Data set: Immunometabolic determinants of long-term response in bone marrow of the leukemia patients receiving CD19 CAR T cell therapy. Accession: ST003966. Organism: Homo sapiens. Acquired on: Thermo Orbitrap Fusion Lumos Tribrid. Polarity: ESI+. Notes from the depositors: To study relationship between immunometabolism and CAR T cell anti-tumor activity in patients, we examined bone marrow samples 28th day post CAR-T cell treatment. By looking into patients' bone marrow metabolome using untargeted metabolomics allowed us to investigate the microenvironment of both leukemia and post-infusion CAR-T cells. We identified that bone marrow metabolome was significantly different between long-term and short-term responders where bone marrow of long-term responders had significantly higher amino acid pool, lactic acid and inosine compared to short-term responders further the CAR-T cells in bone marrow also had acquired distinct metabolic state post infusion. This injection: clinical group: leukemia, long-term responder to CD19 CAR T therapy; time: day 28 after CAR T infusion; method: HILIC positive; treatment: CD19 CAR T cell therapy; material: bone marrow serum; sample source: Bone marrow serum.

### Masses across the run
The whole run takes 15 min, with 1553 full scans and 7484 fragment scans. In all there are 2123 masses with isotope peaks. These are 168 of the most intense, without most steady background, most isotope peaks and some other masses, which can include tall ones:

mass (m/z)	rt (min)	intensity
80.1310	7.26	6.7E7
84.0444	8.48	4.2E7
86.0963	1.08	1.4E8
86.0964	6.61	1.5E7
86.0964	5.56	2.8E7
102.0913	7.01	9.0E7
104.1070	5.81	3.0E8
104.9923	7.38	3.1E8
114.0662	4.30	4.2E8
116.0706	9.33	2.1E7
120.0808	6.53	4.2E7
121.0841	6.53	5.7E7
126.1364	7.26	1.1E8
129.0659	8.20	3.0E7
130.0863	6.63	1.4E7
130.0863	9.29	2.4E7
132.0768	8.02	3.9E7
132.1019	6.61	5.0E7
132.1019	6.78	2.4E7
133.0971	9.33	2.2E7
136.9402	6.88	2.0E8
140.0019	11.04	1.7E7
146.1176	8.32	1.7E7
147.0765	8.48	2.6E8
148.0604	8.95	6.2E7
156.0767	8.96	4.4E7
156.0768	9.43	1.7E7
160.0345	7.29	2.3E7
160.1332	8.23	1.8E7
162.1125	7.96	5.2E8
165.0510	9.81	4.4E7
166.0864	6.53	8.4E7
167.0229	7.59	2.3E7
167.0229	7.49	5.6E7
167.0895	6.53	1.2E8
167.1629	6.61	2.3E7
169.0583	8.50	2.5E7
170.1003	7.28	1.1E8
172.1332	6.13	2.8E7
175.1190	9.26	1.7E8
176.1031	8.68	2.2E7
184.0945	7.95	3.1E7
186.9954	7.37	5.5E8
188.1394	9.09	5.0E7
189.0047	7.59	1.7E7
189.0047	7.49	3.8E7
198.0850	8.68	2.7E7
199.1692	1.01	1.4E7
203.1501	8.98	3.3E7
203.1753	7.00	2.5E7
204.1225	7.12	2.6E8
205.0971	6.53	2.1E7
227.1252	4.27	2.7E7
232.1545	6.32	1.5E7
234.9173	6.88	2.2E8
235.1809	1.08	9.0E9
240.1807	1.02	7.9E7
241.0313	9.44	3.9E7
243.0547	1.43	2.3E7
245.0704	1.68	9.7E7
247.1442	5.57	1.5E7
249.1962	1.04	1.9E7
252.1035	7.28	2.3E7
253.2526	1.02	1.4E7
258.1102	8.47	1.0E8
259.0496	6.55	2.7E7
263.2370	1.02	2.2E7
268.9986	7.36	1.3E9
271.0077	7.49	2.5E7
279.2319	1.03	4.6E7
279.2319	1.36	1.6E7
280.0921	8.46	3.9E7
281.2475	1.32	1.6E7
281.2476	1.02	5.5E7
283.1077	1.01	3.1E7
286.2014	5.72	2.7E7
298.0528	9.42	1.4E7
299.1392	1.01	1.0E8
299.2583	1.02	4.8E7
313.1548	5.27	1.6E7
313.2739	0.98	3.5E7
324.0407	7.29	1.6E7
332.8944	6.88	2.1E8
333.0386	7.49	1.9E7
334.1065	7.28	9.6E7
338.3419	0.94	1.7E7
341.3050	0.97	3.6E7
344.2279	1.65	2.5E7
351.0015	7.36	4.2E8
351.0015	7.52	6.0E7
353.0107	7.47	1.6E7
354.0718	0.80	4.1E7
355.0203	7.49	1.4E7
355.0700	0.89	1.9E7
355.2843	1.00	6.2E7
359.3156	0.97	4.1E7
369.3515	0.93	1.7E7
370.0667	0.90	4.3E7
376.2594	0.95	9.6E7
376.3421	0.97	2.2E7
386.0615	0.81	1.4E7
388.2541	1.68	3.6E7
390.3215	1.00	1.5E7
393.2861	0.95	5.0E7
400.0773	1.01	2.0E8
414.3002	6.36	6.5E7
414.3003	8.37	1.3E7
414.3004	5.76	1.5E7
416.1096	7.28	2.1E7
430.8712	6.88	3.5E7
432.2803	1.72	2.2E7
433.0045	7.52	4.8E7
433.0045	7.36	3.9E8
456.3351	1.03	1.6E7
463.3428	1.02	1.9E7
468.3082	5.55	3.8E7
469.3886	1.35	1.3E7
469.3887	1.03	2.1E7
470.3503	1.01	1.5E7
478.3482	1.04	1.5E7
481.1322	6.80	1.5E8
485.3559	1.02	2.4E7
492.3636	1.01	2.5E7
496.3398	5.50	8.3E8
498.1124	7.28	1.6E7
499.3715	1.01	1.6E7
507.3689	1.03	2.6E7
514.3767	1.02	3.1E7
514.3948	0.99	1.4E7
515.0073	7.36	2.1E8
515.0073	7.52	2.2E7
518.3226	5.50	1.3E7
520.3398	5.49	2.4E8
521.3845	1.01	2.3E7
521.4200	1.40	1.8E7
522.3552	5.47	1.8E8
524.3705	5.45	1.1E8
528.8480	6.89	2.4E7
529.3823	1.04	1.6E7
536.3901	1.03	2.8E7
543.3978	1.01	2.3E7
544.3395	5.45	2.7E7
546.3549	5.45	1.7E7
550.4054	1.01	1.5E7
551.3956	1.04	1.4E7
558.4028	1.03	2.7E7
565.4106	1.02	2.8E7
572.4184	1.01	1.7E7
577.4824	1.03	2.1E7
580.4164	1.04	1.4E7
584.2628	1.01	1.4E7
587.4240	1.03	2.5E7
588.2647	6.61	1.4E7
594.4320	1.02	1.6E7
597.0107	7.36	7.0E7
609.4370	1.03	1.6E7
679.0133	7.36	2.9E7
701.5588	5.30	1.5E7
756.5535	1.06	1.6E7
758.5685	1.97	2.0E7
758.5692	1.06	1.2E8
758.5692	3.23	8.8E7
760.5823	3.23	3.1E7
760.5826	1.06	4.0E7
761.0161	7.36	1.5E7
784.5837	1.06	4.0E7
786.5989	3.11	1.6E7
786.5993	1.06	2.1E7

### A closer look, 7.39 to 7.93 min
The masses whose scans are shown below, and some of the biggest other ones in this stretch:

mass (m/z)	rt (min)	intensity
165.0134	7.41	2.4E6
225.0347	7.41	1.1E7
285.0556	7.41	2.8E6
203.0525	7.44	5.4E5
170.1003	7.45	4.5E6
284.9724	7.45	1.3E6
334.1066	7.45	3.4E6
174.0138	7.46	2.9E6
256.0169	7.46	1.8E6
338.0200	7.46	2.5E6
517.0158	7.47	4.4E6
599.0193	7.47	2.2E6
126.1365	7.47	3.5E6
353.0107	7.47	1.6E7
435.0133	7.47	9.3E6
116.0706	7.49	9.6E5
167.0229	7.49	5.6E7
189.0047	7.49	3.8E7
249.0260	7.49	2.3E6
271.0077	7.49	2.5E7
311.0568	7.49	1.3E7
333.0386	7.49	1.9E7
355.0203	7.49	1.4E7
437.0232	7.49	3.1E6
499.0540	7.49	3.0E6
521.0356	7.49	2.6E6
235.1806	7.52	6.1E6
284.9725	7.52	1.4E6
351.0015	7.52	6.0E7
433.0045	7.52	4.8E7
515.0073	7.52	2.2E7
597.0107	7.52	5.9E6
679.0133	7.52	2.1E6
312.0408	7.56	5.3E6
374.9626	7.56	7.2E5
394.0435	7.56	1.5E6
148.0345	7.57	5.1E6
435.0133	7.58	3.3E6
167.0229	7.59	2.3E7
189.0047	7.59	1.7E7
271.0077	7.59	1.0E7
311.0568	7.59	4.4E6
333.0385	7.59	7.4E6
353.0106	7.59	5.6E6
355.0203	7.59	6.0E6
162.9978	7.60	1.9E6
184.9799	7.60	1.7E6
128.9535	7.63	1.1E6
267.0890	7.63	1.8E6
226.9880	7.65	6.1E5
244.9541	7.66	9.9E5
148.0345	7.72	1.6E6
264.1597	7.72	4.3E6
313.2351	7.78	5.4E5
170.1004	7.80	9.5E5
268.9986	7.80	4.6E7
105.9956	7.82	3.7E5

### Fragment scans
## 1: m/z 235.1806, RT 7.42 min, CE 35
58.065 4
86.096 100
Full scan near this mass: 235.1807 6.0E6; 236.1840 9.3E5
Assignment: C14H23N2O+; most likely C14H22N2O as [M+H]+. No structure assigned.
Peak assignments: 86.096 C5H12N+ loss of C9H11NO

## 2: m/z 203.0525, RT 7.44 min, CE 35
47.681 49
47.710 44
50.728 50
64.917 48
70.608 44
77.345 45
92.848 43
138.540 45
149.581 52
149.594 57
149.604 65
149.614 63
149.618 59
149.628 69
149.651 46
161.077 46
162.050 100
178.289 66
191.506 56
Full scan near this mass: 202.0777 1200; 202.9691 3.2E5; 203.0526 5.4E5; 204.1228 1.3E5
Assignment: Best ion formula, uncertain: C6H12NaO6+. This scan alone may not settle the call. Much of the strong signal is not assigned to this ion.

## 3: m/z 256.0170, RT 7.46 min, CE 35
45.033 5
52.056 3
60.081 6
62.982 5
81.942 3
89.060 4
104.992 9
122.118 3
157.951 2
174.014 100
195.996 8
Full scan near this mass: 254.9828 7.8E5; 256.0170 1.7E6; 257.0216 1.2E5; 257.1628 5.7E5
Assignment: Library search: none. No formula scored well. Fragments with one fitting formula: 45.033 C2H5O+.

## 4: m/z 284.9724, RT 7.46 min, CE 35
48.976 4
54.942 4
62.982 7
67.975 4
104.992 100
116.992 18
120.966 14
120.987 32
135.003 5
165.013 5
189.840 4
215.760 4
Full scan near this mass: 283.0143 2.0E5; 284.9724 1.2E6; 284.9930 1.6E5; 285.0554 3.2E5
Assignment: Likely salt cluster ion: C4H9O8PNa3+.

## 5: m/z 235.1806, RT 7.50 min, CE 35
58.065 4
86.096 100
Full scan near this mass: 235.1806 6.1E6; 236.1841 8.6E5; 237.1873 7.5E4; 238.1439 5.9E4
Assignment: C14H23N2O+; most likely C14H22N2O as [M+H]+. No structure assigned.
Peak assignments: 86.096 C5H12N+ loss of C9H11NO

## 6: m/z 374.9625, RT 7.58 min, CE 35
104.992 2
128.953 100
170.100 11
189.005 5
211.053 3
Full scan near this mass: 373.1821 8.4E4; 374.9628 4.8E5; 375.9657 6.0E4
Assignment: Reads as inorganic or metal-containing ion.

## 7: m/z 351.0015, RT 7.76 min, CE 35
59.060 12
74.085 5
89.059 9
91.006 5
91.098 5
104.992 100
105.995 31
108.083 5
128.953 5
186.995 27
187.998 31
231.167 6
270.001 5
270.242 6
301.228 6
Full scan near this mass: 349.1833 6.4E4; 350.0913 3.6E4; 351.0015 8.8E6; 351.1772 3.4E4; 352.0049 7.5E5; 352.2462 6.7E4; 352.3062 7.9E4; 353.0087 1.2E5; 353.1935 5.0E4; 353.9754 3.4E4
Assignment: Likely salt cluster ion: C8H12O8Na5+.

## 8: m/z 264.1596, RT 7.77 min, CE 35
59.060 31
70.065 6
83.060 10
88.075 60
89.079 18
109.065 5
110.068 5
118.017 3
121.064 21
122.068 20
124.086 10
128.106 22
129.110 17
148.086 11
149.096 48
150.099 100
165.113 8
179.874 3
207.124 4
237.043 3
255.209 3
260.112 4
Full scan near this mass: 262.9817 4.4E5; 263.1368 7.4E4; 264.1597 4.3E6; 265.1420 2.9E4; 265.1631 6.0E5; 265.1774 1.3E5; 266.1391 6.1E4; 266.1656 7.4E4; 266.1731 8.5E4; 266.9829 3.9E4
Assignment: C15H22NO3+; most likely C15H21NO3 as [M+H]+. No structure assigned. Much of the strong signal is not assigned to this ion.

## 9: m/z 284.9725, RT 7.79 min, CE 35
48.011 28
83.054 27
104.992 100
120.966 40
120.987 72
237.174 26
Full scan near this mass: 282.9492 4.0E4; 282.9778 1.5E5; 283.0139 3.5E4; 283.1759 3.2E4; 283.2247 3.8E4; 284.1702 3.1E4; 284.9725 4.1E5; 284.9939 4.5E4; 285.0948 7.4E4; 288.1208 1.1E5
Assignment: Likely salt cluster ion: C4H9O8PNa3+.

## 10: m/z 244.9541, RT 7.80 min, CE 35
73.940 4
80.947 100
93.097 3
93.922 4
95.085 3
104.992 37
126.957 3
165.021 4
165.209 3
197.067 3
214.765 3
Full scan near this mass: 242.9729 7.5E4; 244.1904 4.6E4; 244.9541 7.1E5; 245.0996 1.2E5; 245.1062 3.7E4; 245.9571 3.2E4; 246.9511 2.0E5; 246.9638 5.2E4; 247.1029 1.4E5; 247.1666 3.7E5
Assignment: Likely salt cluster ion: C4H6O4ClNa4+. This scan alone may not settle the call.

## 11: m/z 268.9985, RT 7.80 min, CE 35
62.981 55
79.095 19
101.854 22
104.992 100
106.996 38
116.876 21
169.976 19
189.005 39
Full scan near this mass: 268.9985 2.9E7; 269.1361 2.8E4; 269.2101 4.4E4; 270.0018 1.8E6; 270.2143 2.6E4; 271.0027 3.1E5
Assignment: Likely salt cluster ion: C6H9O6Na4+. This scan alone may not settle the call.

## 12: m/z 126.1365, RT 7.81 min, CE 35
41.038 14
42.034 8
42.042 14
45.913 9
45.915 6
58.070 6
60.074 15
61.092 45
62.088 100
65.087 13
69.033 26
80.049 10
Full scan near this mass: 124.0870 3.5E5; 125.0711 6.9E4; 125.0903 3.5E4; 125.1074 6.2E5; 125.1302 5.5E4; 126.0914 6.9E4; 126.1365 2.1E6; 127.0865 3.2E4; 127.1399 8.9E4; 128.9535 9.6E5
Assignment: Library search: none. No formula scored well.

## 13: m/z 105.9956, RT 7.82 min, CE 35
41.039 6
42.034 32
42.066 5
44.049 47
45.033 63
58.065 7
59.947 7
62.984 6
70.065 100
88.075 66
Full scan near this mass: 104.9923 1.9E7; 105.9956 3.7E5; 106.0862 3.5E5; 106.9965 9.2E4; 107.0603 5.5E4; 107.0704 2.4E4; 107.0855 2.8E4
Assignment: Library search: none. No formula scored well. Fragments with one fitting formula: 42.034 C2H4N+.

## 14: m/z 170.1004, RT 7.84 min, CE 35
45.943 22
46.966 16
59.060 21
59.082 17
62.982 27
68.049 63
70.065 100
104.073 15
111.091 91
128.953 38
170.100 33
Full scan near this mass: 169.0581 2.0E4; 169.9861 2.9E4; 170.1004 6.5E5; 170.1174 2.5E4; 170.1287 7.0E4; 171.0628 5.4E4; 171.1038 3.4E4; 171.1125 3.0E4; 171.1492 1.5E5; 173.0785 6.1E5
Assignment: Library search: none. No formula scored well. Fragments with one fitting formula: 70.065 C4H8N+, 68.049 C4H6N+, 59.060 C2H7N2+.

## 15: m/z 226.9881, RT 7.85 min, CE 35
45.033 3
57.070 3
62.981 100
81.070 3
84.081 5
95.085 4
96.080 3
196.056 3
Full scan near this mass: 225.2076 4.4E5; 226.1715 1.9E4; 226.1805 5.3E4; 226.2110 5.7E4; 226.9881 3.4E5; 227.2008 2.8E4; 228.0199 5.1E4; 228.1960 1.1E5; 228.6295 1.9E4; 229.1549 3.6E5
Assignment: Reads as inorganic or metal-containing ion.

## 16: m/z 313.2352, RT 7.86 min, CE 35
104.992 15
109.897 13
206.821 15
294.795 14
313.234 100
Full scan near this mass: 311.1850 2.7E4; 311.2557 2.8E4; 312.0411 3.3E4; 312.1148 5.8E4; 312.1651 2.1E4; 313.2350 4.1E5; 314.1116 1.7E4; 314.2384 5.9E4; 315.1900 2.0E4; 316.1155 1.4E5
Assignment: Composition C16H34NaO4+; not identified further. This ion alone may not settle the call.

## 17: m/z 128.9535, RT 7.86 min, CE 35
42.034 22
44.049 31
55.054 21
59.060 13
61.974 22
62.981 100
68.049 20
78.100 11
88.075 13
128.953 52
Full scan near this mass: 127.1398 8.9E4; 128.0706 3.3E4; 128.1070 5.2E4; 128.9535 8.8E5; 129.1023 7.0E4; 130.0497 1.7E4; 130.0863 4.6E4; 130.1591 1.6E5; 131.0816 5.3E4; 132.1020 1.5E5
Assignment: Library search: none. No formula scored well.

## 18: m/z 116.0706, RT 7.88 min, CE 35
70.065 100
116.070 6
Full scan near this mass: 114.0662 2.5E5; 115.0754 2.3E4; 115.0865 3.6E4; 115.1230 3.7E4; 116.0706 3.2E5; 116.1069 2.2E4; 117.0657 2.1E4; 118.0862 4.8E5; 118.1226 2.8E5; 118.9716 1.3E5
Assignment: Likely Proline, O=C(O)C1CCCN1 or a close isomer (C5H9NO2, [M+H]+).
Ranked candidates for C5H9NO2 [M+H]+: Proline, O=C(O)C1CCCN1, p=0.38 | 2-(prop-1-enylamino)acetic acid, CC=CNCC(=O)O, p=0.03 | none of these, p=0.59
Peak assignments: 70.065 C4H8N+ loss of CH2O2 | 116.070 precursor

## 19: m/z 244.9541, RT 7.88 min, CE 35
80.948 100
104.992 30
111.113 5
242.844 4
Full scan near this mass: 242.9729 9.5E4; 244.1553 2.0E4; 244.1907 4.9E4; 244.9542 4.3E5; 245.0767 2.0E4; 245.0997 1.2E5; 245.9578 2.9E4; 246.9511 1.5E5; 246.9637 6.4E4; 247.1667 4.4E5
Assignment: Reads as inorganic or metal-containing ion.

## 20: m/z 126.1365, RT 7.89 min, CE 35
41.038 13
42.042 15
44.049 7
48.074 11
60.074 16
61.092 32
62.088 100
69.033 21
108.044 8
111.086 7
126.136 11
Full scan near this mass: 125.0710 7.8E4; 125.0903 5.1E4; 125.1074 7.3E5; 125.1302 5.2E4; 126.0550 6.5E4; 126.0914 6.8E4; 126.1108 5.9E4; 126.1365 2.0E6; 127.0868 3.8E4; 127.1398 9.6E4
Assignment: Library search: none. No formula scored well.

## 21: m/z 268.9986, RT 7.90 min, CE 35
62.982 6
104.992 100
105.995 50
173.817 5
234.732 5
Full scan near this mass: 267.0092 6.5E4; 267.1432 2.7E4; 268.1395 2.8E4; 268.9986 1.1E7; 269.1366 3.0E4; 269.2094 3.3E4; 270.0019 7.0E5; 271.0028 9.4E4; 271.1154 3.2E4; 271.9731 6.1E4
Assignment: Likely salt cluster ion: C6H9O6Na4+. This scan alone may not settle the call.

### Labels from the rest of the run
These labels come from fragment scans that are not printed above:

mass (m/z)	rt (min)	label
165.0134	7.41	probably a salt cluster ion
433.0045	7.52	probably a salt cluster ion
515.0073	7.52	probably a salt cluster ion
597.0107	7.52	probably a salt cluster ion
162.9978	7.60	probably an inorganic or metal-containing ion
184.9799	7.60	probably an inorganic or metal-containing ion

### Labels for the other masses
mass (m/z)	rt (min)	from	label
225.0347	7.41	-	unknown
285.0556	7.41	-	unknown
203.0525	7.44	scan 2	tentatively C6H12NaO6+ (the spectrum may be mixed)
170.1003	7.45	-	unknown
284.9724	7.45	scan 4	probably a salt cluster ion
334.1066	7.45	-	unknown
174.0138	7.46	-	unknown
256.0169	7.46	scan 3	unknown
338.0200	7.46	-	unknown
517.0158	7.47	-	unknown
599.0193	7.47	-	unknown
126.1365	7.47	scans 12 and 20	unknown
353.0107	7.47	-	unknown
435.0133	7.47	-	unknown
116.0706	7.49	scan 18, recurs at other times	likely Proline or an isomer, C5H9NO2 [M+H]+ (perhaps background, or a peak's tail)
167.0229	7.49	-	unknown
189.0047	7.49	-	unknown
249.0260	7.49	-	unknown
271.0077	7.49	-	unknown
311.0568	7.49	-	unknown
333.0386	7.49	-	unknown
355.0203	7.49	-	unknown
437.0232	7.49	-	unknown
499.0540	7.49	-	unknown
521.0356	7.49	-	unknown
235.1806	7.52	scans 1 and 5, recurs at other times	probably C14H22N2O [M+H]+ (perhaps background, or a peak's tail)
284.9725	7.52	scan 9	probably a salt cluster ion
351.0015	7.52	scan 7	probably a salt cluster ion
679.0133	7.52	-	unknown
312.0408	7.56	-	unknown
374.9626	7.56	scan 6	probably an inorganic or metal-containing ion
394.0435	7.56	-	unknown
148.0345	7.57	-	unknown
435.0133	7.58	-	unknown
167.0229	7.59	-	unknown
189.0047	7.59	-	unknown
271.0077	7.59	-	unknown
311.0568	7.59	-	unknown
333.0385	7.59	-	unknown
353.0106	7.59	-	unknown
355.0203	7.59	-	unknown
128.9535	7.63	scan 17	unknown
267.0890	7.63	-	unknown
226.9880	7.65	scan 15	probably an inorganic or metal-containing ion
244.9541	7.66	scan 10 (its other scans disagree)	probably a salt cluster ion
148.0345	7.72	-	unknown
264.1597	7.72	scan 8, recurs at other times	probably C15H21NO3 [M+H]+ (the spectrum may be mixed) (perhaps background, or a peak's tail)
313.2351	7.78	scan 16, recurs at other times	probably C16H34NaO4+ (perhaps background, or a peak's tail)
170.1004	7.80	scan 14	unknown
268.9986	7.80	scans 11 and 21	probably a salt cluster ion
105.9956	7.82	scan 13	unknown